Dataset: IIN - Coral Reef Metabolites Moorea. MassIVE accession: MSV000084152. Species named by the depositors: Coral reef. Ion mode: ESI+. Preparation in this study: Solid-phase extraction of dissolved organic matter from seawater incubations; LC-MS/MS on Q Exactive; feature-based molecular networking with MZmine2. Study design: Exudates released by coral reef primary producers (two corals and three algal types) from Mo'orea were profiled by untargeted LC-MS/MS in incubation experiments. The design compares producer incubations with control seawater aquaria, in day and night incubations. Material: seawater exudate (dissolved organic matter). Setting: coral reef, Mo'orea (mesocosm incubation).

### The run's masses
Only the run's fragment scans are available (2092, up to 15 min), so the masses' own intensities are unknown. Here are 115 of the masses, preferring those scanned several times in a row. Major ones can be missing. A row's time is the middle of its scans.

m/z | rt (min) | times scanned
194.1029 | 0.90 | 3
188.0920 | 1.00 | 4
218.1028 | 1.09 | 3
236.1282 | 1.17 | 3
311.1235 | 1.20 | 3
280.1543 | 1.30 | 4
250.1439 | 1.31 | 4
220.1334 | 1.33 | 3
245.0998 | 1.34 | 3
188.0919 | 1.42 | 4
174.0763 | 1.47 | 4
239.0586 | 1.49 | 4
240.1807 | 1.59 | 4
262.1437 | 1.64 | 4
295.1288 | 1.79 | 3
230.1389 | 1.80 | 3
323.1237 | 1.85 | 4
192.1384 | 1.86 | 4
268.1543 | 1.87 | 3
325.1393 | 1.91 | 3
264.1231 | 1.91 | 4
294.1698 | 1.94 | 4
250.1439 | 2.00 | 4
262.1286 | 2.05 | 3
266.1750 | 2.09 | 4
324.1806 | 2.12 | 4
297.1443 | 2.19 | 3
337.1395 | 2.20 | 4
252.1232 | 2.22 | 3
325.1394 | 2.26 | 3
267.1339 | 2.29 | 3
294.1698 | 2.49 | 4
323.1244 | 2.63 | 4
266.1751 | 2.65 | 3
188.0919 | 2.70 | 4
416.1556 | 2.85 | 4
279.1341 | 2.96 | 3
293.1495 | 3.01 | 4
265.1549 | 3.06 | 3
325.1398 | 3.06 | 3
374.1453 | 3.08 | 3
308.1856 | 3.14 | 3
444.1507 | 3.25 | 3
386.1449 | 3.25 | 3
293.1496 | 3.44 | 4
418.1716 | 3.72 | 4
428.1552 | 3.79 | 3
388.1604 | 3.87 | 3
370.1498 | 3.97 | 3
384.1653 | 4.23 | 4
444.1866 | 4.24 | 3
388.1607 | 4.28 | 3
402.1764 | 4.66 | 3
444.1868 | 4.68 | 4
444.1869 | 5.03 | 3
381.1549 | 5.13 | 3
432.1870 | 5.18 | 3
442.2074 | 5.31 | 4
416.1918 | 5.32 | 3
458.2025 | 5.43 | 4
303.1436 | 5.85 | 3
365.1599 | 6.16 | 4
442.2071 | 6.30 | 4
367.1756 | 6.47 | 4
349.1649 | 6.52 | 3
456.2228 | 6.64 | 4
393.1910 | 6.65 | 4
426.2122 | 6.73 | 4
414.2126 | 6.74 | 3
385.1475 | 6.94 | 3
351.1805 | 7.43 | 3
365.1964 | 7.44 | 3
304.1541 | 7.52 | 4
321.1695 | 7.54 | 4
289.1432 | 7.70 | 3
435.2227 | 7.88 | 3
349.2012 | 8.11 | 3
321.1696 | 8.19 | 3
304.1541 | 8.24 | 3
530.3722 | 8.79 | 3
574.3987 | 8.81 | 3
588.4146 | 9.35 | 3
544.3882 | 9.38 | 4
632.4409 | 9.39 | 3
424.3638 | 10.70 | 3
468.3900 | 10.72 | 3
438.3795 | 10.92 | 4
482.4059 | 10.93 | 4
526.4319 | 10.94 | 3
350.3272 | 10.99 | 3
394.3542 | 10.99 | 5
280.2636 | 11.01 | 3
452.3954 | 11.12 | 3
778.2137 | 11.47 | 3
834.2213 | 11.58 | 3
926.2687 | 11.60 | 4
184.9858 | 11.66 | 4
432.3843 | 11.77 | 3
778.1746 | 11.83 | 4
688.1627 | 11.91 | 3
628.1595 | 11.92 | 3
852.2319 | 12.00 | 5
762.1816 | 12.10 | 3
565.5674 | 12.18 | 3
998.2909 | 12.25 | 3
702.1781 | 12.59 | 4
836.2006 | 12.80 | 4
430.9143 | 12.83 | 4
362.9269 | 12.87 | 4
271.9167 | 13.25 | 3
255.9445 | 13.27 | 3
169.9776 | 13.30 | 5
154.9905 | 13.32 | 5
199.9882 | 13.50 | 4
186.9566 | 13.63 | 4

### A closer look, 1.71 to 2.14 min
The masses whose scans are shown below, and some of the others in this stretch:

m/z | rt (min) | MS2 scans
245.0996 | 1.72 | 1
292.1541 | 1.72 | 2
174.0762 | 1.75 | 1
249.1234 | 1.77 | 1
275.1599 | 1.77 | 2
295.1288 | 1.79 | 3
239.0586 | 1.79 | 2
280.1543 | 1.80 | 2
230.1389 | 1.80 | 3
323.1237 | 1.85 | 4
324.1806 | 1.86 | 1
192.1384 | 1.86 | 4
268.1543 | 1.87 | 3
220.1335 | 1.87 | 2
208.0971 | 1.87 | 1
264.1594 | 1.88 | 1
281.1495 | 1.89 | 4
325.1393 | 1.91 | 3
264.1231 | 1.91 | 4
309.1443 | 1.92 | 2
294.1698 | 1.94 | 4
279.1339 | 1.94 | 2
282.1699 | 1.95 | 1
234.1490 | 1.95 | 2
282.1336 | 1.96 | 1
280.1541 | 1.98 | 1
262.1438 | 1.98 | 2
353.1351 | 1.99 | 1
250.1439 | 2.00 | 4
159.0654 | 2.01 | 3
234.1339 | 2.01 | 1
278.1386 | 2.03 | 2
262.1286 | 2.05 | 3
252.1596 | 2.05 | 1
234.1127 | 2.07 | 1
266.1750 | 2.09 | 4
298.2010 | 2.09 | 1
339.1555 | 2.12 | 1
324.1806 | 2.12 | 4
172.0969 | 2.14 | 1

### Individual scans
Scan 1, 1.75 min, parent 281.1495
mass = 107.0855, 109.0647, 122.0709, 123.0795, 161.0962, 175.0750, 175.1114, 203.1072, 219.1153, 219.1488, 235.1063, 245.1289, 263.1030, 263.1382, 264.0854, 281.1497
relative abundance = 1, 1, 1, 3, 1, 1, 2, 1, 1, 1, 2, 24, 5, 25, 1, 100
Ion formula C14H21N2O4+; adduct and structure open. Estimated probability 1.00.
Peaks: 107.0855 = C8H11+ loss of C6H10N2O4; 109.0647 = C7H9O+ loss of C7H12N2O3; 161.0962 = C11H13O+ loss of C3H8N2O3; 175.0750 = C11H11O2+ loss of C3H10N2O2; 175.1114 = C12H15O+ loss of C2H6N2O3; 203.1072 = C13H15O2+ loss of CH6N2O2; 219.1488 = C13H19N2O+ loss of CH2O3; 245.1289 = C14H17N2O2+ loss of 2 H2O; 263.1382 = C14H19N2O3+ loss of H2O; 281.1497 = precursor

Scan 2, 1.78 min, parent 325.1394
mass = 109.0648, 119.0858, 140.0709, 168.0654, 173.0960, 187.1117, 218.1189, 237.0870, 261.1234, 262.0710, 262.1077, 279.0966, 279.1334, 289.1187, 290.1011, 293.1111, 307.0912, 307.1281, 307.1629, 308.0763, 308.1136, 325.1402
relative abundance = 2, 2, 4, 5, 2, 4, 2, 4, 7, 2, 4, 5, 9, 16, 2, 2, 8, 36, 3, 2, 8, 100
Ion formula C15H21N2O6+; adduct and structure open. Estimated probability 0.99.
Peaks: 109.0648 = C7H9O+; 119.0858 = C9H11+; 140.0709 = C7H10NO2+ loss of C8H11NO4; 168.0654 = C8H10NO3+ loss of C7H11NO3; 173.0960 = C12H13O+ loss of C3H8N2O5; 187.1117 = C13H15O+ loss of C2H6N2O5; 237.0870 = C11H13N2O4+ loss of C4H8O2; 261.1234 = C14H17N2O3+ loss of CH2O2 + H2O; 262.0710 = C13H12NO5+; 262.1077 = C14H16NO4+ loss of CH5NO2; 279.1334 = C14H19N2O4+ loss of CH2O2; 289.1187 = C15H17N2O4+ loss of 2 H2O; 307.1281 = C15H19N2O5+ loss of H2O; 308.1136 = C15H18NO6+ loss of NH3; 325.1402 = precursor

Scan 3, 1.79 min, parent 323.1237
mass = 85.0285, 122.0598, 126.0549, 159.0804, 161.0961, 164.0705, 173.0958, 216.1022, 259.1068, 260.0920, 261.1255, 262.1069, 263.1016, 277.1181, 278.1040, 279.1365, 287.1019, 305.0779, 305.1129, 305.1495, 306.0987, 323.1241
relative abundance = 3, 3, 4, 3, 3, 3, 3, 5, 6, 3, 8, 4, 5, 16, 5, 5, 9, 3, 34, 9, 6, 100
Ion formula C15H19N2O6+; adduct and structure open. Estimated probability 0.99.
Peaks: 85.0285 = C4H5O2+; 122.0598 = C7H8NO+; 126.0549 = C6H8NO2+ loss of C9H11NO4; 159.0804 = C11H11O+ loss of C4H8N2O5; 161.0961 = C11H13O+ loss of C4H6N2O5; 164.0705 = C9H10NO2+ loss of C6H9NO4; 173.0958 = C12H13O+ loss of C3H6N2O5; 216.1022 = C13H14NO2+ loss of C2H5NO4; 260.0920 = C14H14NO4+ loss of CH5NO2; 262.1069 = C14H16NO4+ loss of CH3NO2; 277.1181 = C14H17N2O4+ loss of CH2O2; 287.1019 = C15H15N2O4+ loss of 2 H2O; 305.1129 = C15H17N2O5+ loss of H2O; 306.0987 = C15H16NO6+ loss of NH3; 323.1241 = precursor

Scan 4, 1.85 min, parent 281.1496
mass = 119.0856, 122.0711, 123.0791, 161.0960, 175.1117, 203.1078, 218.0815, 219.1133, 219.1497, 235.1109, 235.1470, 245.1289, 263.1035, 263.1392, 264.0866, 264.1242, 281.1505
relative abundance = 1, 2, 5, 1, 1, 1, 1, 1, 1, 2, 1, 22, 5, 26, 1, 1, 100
Ion formula C14H21N2O4+; adduct and structure open. Estimated probability 0.99.
Peaks: 119.0856 = C9H11+ loss of C5H10N2O4; 161.0960 = C11H13O+ loss of C3H8N2O3; 175.1117 = C12H15O+ loss of C2H6N2O3; 219.1133 = C12H15N2O2+ loss of C2H6O2; 219.1497 = C13H19N2O+ loss of CH2O3; 245.1289 = C14H17N2O2+ loss of 2 H2O; 263.1392 = C14H19N2O3+ loss of H2O; 264.1242 = C14H18NO4+ loss of NH3; 281.1505 = precursor
Possible structures for C14H20N2O4 [M+H]+ (probability): NCCCC(NC(Cc1ccccc1)C(=O)O)C(=O)O, p=0.14; 2,5-bis(propylamino)terephthalic acid, CCCNc1cc(C(=O)O)c(NCCC)cc1C(=O)O, p=0.09; none of these, p=0.77

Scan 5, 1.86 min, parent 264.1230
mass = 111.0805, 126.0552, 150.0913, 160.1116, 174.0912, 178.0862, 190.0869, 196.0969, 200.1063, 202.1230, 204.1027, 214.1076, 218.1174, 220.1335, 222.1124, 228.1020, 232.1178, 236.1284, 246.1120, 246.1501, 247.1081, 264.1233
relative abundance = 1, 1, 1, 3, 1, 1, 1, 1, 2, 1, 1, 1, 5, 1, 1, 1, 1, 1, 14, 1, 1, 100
Ion formula C14H18NO4+; adduct and structure open. Estimated probability 1.00.
Peaks: 126.0552 = C6H8NO2+ loss of C8H10O2; 150.0913 = C9H12NO+ loss of C5H6O3; 160.1116 = C11H14N+ loss of C3H4O4; 174.0912 = C11H12NO+ loss of C3H6O3; 178.0862 = C10H12NO2+ loss of C4H6O2; 190.0869 = C11H12NO2+ loss of C3H6O2; 200.1063 = C13H14NO+ loss of CH2O2 + H2O; 202.1230 = C13H16NO+ loss of CH2O3; 204.1027 = C12H14NO2+ loss of C2H4O2; 214.1076 = C10H16NO4+ loss of C4H2; 218.1174 = C13H16NO2+ loss of CH2O2; 220.1335 = C13H18NO2+ loss of CO2; 222.1124 = C12H16NO3+ loss of C2H2O; 228.1020 = C14H14NO2+ loss of 2 H2O; 236.1284 = C13H18NO3+ loss of CO; 246.1120 = C14H16NO3+ loss of H2O; 264.1233 = precursor

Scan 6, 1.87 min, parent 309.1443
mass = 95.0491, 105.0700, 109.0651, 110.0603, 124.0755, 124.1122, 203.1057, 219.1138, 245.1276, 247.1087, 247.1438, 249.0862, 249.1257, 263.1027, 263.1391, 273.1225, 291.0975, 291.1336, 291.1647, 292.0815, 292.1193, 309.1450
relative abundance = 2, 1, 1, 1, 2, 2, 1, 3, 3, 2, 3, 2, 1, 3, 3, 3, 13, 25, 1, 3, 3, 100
Ion formula C15H21N2O5+; adduct and structure open. Estimated probability 0.98.
Peaks: 95.0491 = C6H7O+; 105.0700 = C8H9+; 109.0651 = C7H9O+; 110.0603 = C6H8NO+ loss of C9H13NO4; 124.0755 = C7H10NO+ loss of C8H11NO4; 124.1122 = C8H14N+ loss of C7H7NO5; 219.1138 = C12H15N2O2+ loss of C3H6O3; 247.1087 = C13H15N2O3+ loss of C2H6O2; 247.1438 = C14H19N2O2+ loss of CH2O3; 249.0862 = C12H13N2O4+ loss of C3H8O; 263.1027 = C13H15N2O4+ loss of C2H6O; 263.1391 = C14H19N2O3+ loss of CH2O2; 291.1336 = C15H19N2O4+ loss of H2O; 292.1193 = C15H18NO5+ loss of NH3; 309.1450 = precursor

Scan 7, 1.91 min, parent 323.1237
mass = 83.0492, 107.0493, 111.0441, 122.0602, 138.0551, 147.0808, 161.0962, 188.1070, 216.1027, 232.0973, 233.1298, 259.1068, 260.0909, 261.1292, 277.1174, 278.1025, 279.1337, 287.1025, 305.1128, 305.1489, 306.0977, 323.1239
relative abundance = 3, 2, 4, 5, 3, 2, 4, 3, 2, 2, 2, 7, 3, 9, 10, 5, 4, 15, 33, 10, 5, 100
Ion formula C15H19N2O6+; adduct and structure open. Estimated probability 0.99.
Peaks: 83.0492 = C5H7O+; 107.0493 = C7H7O+; 111.0441 = C6H7O2+; 122.0602 = C7H8NO+; 138.0551 = C7H8NO2+ loss of C8H11NO4; 147.0808 = C10H11O+ loss of C5H8N2O5; 161.0962 = C11H13O+ loss of C4H6N2O5; 188.1070 = C12H14NO+ loss of C3H5NO5; 216.1027 = C13H14NO2+ loss of C2H5NO4; 232.0973 = C13H14NO3+ loss of C2H5NO3; 260.0909 = C14H14NO4+ loss of CH5NO2; 277.1174 = C14H17N2O4+ loss of CH2O2; 278.1025 = C14H16NO5+ loss of CH3NO; 279.1337 = C14H19N2O4+ loss of CO2; 287.1025 = C15H15N2O4+ loss of 2 H2O; 305.1128 = C15H17N2O5+ loss of H2O; 306.0977 = C15H16NO6+ loss of NH3; 323.1239 = precursor

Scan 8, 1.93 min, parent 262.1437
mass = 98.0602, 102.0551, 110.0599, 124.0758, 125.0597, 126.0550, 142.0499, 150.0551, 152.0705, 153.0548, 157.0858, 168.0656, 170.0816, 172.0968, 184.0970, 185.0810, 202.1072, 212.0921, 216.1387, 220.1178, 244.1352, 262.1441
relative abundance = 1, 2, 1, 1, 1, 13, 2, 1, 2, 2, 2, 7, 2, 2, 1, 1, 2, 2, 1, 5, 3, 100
Ion formula C15H20NO3+; adduct and structure open. Estimated probability 0.91.
Peaks: 98.0602 = C5H8NO+ loss of C10H12O2; 102.0551 = C4H8NO2+ loss of C11H12O; 110.0599 = C6H8NO+ loss of C9H12O2; 124.0758 = C7H10NO+ loss of C8H10O2; 125.0597 = C7H9O2+ loss of C8H11NO; 126.0550 = C6H8NO2+ loss of C9H12O; 142.0499 = C6H8NO3+ loss of C9H12; 150.0551 = C8H8NO2+ loss of C7H12O; 152.0705 = C8H10NO2+ loss of C7H10O; 153.0548 = C8H9O3+ loss of C7H11N; 157.0858 = C8H13O3+ loss of C7H7N; 168.0656 = C8H10NO3+ loss of C7H10; 170.0816 = C8H12NO3+ loss of C7H8; 172.0968 = C8H14NO3+ loss of C7H6; 184.0970 = C9H14NO3+ loss of C6H6; 216.1387 = C14H18NO+ loss of CH2O2; 262.1441 = precursor

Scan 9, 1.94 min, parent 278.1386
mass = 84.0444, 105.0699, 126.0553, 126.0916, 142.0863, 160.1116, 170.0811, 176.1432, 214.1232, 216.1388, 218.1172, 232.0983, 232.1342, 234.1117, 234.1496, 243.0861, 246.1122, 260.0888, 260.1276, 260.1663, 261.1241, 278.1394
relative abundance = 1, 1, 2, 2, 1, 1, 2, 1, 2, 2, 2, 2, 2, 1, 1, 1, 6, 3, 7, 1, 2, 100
Ion formula C15H20NO4+; adduct and structure open. Estimated probability 1.00.
Peaks: 84.0444 = C4H6NO+ loss of C11H14O3; 105.0699 = C8H9+ loss of C7H11NO4; 126.0553 = C6H8NO2+ loss of C9H12O2; 126.0916 = C7H12NO+ loss of C8H8O3; 142.0863 = C7H12NO2+ loss of C8H8O2; 160.1116 = C11H14N+ loss of C4H6O4; 170.0811 = C8H12NO3+ loss of C7H8O; 176.1432 = C12H18N+ loss of C3H2O4; 214.1232 = C14H16NO+ loss of CH2O2 + H2O; 216.1388 = C14H18NO+ loss of CH2O3; 218.1172 = C13H16NO2+ loss of C2H4O2; 232.1342 = C14H18NO2+ loss of CH2O2; 234.1496 = C14H20NO2+ loss of CO2; 246.1122 = C14H16NO3+ loss of CH4O; 260.1276 = C15H18NO3+ loss of H2O; 278.1394 = precursor

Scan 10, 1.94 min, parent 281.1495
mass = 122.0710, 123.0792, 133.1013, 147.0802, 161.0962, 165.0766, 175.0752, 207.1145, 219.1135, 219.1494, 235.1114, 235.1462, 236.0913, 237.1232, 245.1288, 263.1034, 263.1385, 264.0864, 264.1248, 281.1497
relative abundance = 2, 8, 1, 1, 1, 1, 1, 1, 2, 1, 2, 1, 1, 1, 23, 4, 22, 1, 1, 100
Ion formula C14H21N2O4+; adduct and structure open. Estimated probability 1.00.
Peaks: 175.0752 = C11H11O2+ loss of C3H10N2O2; 219.1135 = C12H15N2O2+ loss of C2H6O2; 219.1494 = C13H19N2O+ loss of CH2O3; 236.0913 = C12H14NO4+ loss of C2H7N; 237.1232 = C12H17N2O3+ loss of C2H4O; 245.1288 = C14H17N2O2+ loss of 2 H2O; 263.1385 = C14H19N2O3+ loss of H2O; 281.1497 = precursor

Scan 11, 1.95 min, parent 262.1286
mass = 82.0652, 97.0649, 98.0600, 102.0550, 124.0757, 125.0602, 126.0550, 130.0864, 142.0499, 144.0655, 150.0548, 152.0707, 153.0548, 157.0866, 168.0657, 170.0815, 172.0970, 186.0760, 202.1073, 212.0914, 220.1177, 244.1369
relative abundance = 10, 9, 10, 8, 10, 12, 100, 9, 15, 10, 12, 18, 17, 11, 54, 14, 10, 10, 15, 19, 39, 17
Ion formula C11H20NO6+; adduct and structure open. Estimated probability 1.00.
Peaks: 82.0652 = C5H8N+ loss of C6H12O6; 97.0649 = C6H9O+ loss of C5H11NO5; 98.0600 = C5H8NO+ loss of C6H12O5; 102.0550 = C4H8NO2+ loss of C7H12O4; 124.0757 = C7H10NO+ loss of C4H10O5; 125.0602 = C7H9O2+ loss of C4H11NO4; 126.0550 = C6H8NO2+ loss of C5H12O4; 130.0864 = C6H12NO2+ loss of C5H8O4; 142.0499 = C6H8NO3+ loss of C5H12O3; 144.0655 = C6H10NO3+ loss of C5H10O3; 150.0548 = C8H8NO2+; 152.0707 = C8H10NO2+; 153.0548 = C8H9O3+; 157.0866 = C8H13O3+ loss of C3H7NO3; 168.0657 = C8H10NO3+; 170.0815 = C8H12NO3+ loss of C3H8O3; 172.0970 = C8H14NO3+ loss of C3H6O3; 186.0760 = C8H12NO4+ loss of C3H8O2; 202.1073 = C9H16NO4+ loss of C2H4O2; 212.0914 = C10H14NO4+; 220.1177 = C9H18NO5+ loss of C2H2O

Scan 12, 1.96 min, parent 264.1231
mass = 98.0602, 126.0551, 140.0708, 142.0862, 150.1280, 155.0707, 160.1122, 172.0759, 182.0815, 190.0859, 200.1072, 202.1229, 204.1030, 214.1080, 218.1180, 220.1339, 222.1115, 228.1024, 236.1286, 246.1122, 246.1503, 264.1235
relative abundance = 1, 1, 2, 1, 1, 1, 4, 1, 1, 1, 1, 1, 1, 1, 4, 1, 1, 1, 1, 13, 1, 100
Ion formula C14H18NO4+; adduct and structure open. Estimated probability 1.00.
Peaks: 98.0602 = C5H8NO+ loss of C9H10O3; 126.0551 = C6H8NO2+ loss of C8H10O2; 140.0708 = C7H10NO2+ loss of C7H8O2; 142.0862 = C7H12NO2+ loss of C7H6O2; 150.1280 = C10H16N+ loss of C4H2O4; 155.0707 = C8H11O3+ loss of C6H7NO; 160.1122 = C11H14N+ loss of C3H4O4; 172.0759 = C11H10NO+ loss of C3H8O3; 182.0815 = C9H12NO3+ loss of C5H6O; 190.0859 = C11H12NO2+ loss of C3H6O2; 200.1072 = C13H14NO+ loss of CH2O2 + H2O; 202.1229 = C13H16NO+ loss of CH2O3; 204.1030 = C12H14NO2+ loss of C2H4O2; 214.1080 = C10H16NO4+ loss of C4H2; 218.1180 = C13H16NO2+ loss of CH2O2; 220.1339 = C13H18NO2+ loss of CO2; 228.1024 = C14H14NO2+ loss of 2 H2O; 236.1286 = C13H18NO3+ loss of CO; 246.1122 = C14H16NO3+ loss of H2O; 264.1235 = precursor

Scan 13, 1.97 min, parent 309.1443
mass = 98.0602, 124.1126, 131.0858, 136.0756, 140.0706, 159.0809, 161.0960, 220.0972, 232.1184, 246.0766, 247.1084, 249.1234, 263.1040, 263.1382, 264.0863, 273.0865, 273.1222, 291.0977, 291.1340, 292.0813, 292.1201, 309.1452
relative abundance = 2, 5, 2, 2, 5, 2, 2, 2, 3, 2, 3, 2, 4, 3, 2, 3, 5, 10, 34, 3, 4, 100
Ion formula C15H21N2O5+; adduct and structure open. Estimated probability 0.98.
Peaks: 98.0602 = C5H8NO+; 124.1126 = C8H14N+ loss of C7H7NO5; 131.0858 = C10H11+ loss of C5H10N2O5; 136.0756 = C8H10NO+ loss of C7H11NO4; 140.0706 = C7H10NO2+ loss of C8H11NO3; 159.0809 = C11H11O+ loss of C4H10N2O4; 161.0960 = C11H13O+ loss of C4H8N2O4; 220.0972 = C12H14NO3+ loss of C3H7NO2; 232.1184 = C10H18NO5+ loss of C5H3N; 246.0766 = C13H12NO4+; 247.1084 = C13H15N2O3+ loss of C2H6O2; 249.1234 = C13H17N2O3+ loss of C2H4O2; 263.1040 = C13H15N2O4+ loss of C2H6O; 263.1382 = C14H19N2O3+ loss of CH2O2; 264.0863 = C13H14NO5+ loss of C2H7N; 291.1340 = C15H19N2O4+ loss of H2O; 309.1452 = precursor

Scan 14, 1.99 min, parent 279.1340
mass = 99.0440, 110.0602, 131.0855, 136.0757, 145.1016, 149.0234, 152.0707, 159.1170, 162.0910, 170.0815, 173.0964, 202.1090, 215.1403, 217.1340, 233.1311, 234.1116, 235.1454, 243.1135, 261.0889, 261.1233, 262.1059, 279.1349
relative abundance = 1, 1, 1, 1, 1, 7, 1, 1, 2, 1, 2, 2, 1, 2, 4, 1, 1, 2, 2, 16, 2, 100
Ion formula C14H19N2O4+; adduct and structure open. Estimated probability 0.95.
Peaks: 99.0440 = C5H7O2+ loss of C9H12N2O2; 110.0602 = C6H8NO+ loss of C8H11NO3; 131.0855 = C10H11+ loss of C4H8N2O4; 136.0757 = C8H10NO+ loss of C6H9NO3; 145.1016 = C11H13+ loss of C3H6N2O4; 149.0234 = C8H5O3+ loss of C6H14N2O; 152.0707 = C8H10NO2+ loss of C6H9NO2; 159.1170 = C12H15+ loss of C2H4N2O4; 162.0910 = C10H12NO+ loss of C4H7NO3; 170.0815 = C8H12NO3+ loss of C6H7NO; 173.0964 = C12H13O+ loss of C2H6N2O3; 217.1340 = C13H17N2O+ loss of CH2O3; 243.1135 = C14H15N2O2+ loss of 2 H2O; 261.1233 = C14H17N2O3+ loss of H2O; 279.1349 = precursor

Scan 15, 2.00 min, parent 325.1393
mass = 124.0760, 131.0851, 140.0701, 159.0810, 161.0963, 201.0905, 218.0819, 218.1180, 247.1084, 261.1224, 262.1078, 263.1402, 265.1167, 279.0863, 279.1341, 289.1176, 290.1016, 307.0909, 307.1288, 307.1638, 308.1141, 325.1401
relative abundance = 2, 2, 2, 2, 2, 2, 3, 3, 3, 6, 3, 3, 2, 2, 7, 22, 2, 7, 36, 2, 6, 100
Ion formula C15H21N2O6+; adduct and structure open. Estimated probability 0.99.
Peaks: 124.0760 = C7H10NO+; 131.0851 = C10H11+ loss of C5H10N2O6; 140.0701 = C7H10NO2+ loss of C8H11NO4; 159.0810 = C11H11O+ loss of C4H10N2O5; 161.0963 = C11H13O+ loss of C4H8N2O5; 201.0905 = C13H13O2+ loss of C2H8N2O4; 218.0819 = C12H12NO3+ loss of C3H9NO3; 218.1180 = C13H16NO2+ loss of C2H5NO4; 247.1084 = C13H15N2O3+ loss of C2H6O3; 262.1078 = C14H16NO4+ loss of CH5NO2; 263.1402 = C14H19N2O3+ loss of CH2O3; 279.0863 = C14H15O6+ loss of CH6N2; 279.1341 = C14H19N2O4+ loss of CH2O2; 289.1176 = C15H17N2O4+ loss of 2 H2O; 290.1016 = C15H16NO5+ loss of H2O + NH3; 307.1288 = C15H19N2O5+ loss of H2O; 308.1141 = C15H18NO6+ loss of NH3; 325.1401 = precursor

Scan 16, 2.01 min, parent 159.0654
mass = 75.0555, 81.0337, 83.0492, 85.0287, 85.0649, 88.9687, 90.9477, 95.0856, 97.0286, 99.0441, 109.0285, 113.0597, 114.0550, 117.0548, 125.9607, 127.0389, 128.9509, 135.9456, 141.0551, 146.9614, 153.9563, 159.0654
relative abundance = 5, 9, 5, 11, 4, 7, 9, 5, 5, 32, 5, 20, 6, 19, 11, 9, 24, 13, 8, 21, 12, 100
Ion formula C7H11O4+; adduct and structure open. May be an in-source fragment. Estimated probability 0.97.
Peaks: 81.0337 = C5H5O+ loss of C2H6O3; 83.0492 = C5H7O+ loss of C2H4O3; 85.0287 = C4H5O2+ loss of C3H6O2; 85.0649 = C5H9O+ loss of C2H2O3; 97.0286 = C5H5O2+ loss of C2H6O2; 99.0441 = C5H7O2+ loss of C2H4O2; 109.0285 = C6H5O2+; 113.0597 = C6H9O2+ loss of CH2O2; 117.0548 = C5H9O3+ loss of C2H2O; 127.0389 = C6H7O3+ loss of CH4O; 141.0551 = C7H9O3+ loss of H2O; 159.0654 = precursor

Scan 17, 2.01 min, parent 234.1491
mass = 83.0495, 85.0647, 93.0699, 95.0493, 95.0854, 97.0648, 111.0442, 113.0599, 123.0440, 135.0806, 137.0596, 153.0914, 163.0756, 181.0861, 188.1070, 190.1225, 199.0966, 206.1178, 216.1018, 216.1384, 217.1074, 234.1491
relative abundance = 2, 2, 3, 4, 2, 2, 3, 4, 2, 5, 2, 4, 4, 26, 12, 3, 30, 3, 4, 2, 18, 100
Tentative composition C14H20NO2+. The call may need more than this one scan.

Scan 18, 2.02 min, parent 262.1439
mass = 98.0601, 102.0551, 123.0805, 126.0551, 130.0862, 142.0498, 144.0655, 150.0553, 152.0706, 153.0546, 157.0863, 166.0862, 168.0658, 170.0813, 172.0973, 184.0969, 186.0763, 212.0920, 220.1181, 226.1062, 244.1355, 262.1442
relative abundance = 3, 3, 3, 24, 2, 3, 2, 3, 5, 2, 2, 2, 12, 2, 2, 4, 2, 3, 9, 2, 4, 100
Ion formula C15H20NO3+; adduct and structure open. Estimated probability 0.91.
Peaks: 98.0601 = C5H8NO+ loss of C10H12O2; 102.0551 = C4H8NO2+ loss of C11H12O; 123.0805 = C8H11O+ loss of C7H9NO2; 126.0551 = C6H8NO2+ loss of C9H12O; 130.0862 = C6H12NO2+ loss of C9H8O; 142.0498 = C6H8NO3+ loss of C9H12; 144.0655 = C6H10NO3+ loss of C9H10; 150.0553 = C8H8NO2+ loss of C7H12O; 152.0706 = C8H10NO2+ loss of C7H10O; 153.0546 = C8H9O3+ loss of C7H11N; 157.0863 = C8H13O3+ loss of C7H7N; 166.0862 = C9H12NO2+ loss of C6H8O; 168.0658 = C8H10NO3+ loss of C7H10; 170.0813 = C8H12NO3+ loss of C7H8; 172.0973 = C8H14NO3+ loss of C7H6; 184.0969 = C9H14NO3+ loss of C6H6; 262.1442 = precursor

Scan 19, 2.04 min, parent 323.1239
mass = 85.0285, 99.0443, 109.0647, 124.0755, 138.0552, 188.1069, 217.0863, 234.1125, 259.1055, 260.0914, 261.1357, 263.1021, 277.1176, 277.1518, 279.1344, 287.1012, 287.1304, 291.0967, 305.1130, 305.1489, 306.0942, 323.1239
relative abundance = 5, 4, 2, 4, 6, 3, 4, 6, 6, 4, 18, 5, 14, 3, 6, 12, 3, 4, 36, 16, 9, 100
Ion formula C15H19N2O6+; adduct and structure open. Estimated probability 0.99.
Peaks: 85.0285 = C4H5O2+; 99.0443 = C5H7O2+; 109.0647 = C7H9O+; 124.0755 = C7H10NO+ loss of C8H9NO5; 138.0552 = C7H8NO2+ loss of C8H11NO4; 188.1069 = C12H14NO+ loss of C3H5NO5; 217.0863 = C13H13O3+ loss of C2H6N2O3; 234.1125 = C13H16NO3+ loss of C2H3NO3; 259.1055 = C11H17NO6+•; 260.0914 = C14H14NO4+ loss of CH5NO2; 263.1021 = C13H15N2O4+ loss of C2H4O2; 277.1176 = C14H17N2O4+ loss of CH2O2; 279.1344 = C14H19N2O4+ loss of CO2; 291.0967 = C14H15N2O5+ loss of CH4O; 305.1130 = C15H17N2O5+ loss of H2O; 323.1239 = precursor

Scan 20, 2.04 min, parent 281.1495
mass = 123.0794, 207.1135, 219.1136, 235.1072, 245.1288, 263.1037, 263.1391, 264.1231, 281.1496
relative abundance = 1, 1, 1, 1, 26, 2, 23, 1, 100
Ion formula C14H21N2O4+; adduct and structure open. Estimated probability 0.99.
Peaks: 235.1072 = C12H15N2O3+ loss of C2H6O; 245.1288 = C14H17N2O2+ loss of 2 H2O; 263.1391 = C14H19N2O3+ loss of H2O; 264.1231 = C14H18NO4+ loss of NH3; 281.1496 = precursor
Possible structures for C14H20N2O4 [M+H]+ (probability): NCCCC(NC(Cc1ccccc1)C(=O)O)C(=O)O, p=0.14; 2,5-bis(propylamino)terephthalic acid, CCCNc1cc(C(=O)O)c(NCCC)cc1C(=O)O, p=0.09; none of these, p=0.77

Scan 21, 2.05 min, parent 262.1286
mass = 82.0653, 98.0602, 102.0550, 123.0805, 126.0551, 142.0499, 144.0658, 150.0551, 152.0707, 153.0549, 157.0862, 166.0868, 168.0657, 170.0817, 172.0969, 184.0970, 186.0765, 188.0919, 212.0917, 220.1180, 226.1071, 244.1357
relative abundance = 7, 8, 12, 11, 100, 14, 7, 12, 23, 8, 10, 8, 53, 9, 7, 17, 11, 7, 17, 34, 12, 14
Ion formula C11H20NO6+; adduct and structure open. Estimated probability 1.00.
Peaks: 82.0653 = C5H8N+ loss of C6H12O6; 98.0602 = C5H8NO+ loss of C6H12O5; 102.0550 = C4H8NO2+ loss of C7H12O4; 123.0805 = C8H11O+ loss of C3H9NO5; 126.0551 = C6H8NO2+ loss of C5H12O4; 142.0499 = C6H8NO3+ loss of C5H12O3; 144.0658 = C6H10NO3+ loss of C5H10O3; 150.0551 = C8H8NO2+; 152.0707 = C8H10NO2+; 153.0549 = C8H9O3+; 157.0862 = C8H13O3+ loss of C3H7NO3; 166.0868 = C9H12NO2+; 168.0657 = C8H10NO3+; 170.0817 = C8H12NO3+ loss of C3H8O3; 172.0969 = C8H14NO3+ loss of C3H6O3; 184.0970 = C9H14NO3+ loss of C2H6O3; 186.0765 = C8H12NO4+ loss of C3H8O2; 188.0919 = C8H14NO4+ loss of C3H6O2; 212.0917 = C10H14NO4+; 220.1180 = C9H18NO5+ loss of C2H2O; 226.1071 = C11H16NO4+ loss of 2 H2O

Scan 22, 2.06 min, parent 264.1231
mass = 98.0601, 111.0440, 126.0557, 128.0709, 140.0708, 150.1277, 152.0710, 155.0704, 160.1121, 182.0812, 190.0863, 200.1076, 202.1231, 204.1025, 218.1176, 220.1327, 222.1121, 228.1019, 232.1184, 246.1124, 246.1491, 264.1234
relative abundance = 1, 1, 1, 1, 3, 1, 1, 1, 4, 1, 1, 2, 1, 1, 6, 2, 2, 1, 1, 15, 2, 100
Ion formula C14H18NO4+; adduct and structure open. Estimated probability 1.00.
Peaks: 98.0601 = C5H8NO+ loss of C9H10O3; 111.0440 = C6H7O2+ loss of C8H11NO2; 126.0557 = C6H8NO2+ loss of C8H10O2; 128.0709 = C6H10NO2+ loss of C8H8O2; 140.0708 = C7H10NO2+ loss of C7H8O2; 150.1277 = C10H16N+ loss of C4H2O4; 152.0710 = C8H10NO2+ loss of C6H8O2; 155.0704 = C8H11O3+ loss of C6H7NO; 160.1121 = C11H14N+ loss of C3H4O4; 182.0812 = C9H12NO3+ loss of C5H6O; 190.0863 = C11H12NO2+ loss of C3H6O2; 200.1076 = C13H14NO+ loss of CH2O2 + H2O; 202.1231 = C13H16NO+ loss of CH2O3; 204.1025 = C12H14NO2+ loss of C2H4O2; 218.1176 = C13H16NO2+ loss of CH2O2; 220.1327 = C13H18NO2+ loss of CO2; 222.1121 = C12H16NO3+ loss of C2H2O; 228.1019 = C14H14NO2+ loss of 2 H2O; 246.1124 = C14H16NO3+ loss of H2O; 264.1234 = precursor

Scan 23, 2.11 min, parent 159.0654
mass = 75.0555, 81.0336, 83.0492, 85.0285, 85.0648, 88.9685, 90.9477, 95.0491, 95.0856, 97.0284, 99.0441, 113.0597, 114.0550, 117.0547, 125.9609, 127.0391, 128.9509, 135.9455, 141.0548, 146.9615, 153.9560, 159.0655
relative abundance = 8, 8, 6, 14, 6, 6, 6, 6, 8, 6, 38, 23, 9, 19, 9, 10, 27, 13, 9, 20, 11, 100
Ion formula C7H11O4+; adduct and structure open. May be an in-source fragment. Estimated probability 0.97.
Peaks: 81.0336 = C5H5O+ loss of C2H6O3; 83.0492 = C5H7O+ loss of C2H4O3; 85.0285 = C4H5O2+ loss of C3H6O2; 85.0648 = C5H9O+ loss of C2H2O3; 95.0491 = C6H7O+ loss of CH2O2 + H2O; 97.0284 = C5H5O2+ loss of C2H6O2; 99.0441 = C5H7O2+ loss of C2H4O2; 113.0597 = C6H9O2+ loss of CH2O2; 117.0547 = C5H9O3+ loss of C2H2O; 127.0391 = C6H7O3+ loss of CH4O; 141.0548 = C7H9O3+ loss of H2O; 159.0655 = precursor

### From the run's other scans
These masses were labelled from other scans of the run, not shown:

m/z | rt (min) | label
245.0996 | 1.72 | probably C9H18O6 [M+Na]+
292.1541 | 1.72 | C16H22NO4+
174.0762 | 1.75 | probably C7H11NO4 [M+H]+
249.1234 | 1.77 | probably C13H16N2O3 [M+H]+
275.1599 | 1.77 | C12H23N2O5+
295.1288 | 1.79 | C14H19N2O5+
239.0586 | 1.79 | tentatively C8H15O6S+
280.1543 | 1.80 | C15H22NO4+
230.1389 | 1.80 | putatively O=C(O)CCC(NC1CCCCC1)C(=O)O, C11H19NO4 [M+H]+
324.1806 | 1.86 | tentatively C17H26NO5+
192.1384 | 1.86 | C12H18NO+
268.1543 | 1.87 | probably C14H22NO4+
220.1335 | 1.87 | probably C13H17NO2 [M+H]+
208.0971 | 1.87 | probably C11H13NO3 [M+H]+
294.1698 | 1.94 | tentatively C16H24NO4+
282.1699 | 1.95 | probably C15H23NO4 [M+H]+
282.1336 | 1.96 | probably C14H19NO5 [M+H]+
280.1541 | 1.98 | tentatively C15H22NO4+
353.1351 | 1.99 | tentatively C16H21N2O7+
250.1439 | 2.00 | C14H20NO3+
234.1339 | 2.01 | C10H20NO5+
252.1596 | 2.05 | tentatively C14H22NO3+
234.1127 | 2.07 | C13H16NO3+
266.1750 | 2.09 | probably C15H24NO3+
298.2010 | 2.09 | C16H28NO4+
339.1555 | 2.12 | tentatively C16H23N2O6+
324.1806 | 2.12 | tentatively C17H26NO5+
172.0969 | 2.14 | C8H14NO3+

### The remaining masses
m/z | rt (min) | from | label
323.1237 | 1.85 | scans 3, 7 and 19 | C15H19N2O6+
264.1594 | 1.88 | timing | probably [M+H-H2O]+ of the molecule that gives 282.1699 (C15H23NO4)
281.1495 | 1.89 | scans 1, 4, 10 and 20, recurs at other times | C14H21N2O4+ (perhaps background, or a peak's tail)
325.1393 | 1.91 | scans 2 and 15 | C15H21N2O6+
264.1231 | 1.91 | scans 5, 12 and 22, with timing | probably [M+H-H2O]+ of the molecule that gives 282.1336 (C14H19NO5)
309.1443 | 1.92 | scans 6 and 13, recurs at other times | C15H21N2O5+ (perhaps background, or a peak's tail)
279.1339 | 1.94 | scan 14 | C14H19N2O4+
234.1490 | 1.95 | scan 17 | tentatively C14H20NO2+
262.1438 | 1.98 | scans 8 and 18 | C15H20NO3+
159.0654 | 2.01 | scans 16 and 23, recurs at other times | C7H11O4+ (perhaps background, or a peak's tail)
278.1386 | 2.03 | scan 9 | C15H20NO4+
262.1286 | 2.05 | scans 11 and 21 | C11H20NO6+

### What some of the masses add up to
- At 1.95 min, 2 masses probably come from one molecule, C15H23NO4: 282.1699 [M+H]+ and 264.1594 [M+H-H2O]+.
- At 1.96 min, 2 masses probably come from one molecule, C14H19NO5: 282.1336 [M+H]+ and 264.1231 [M+H-H2O]+.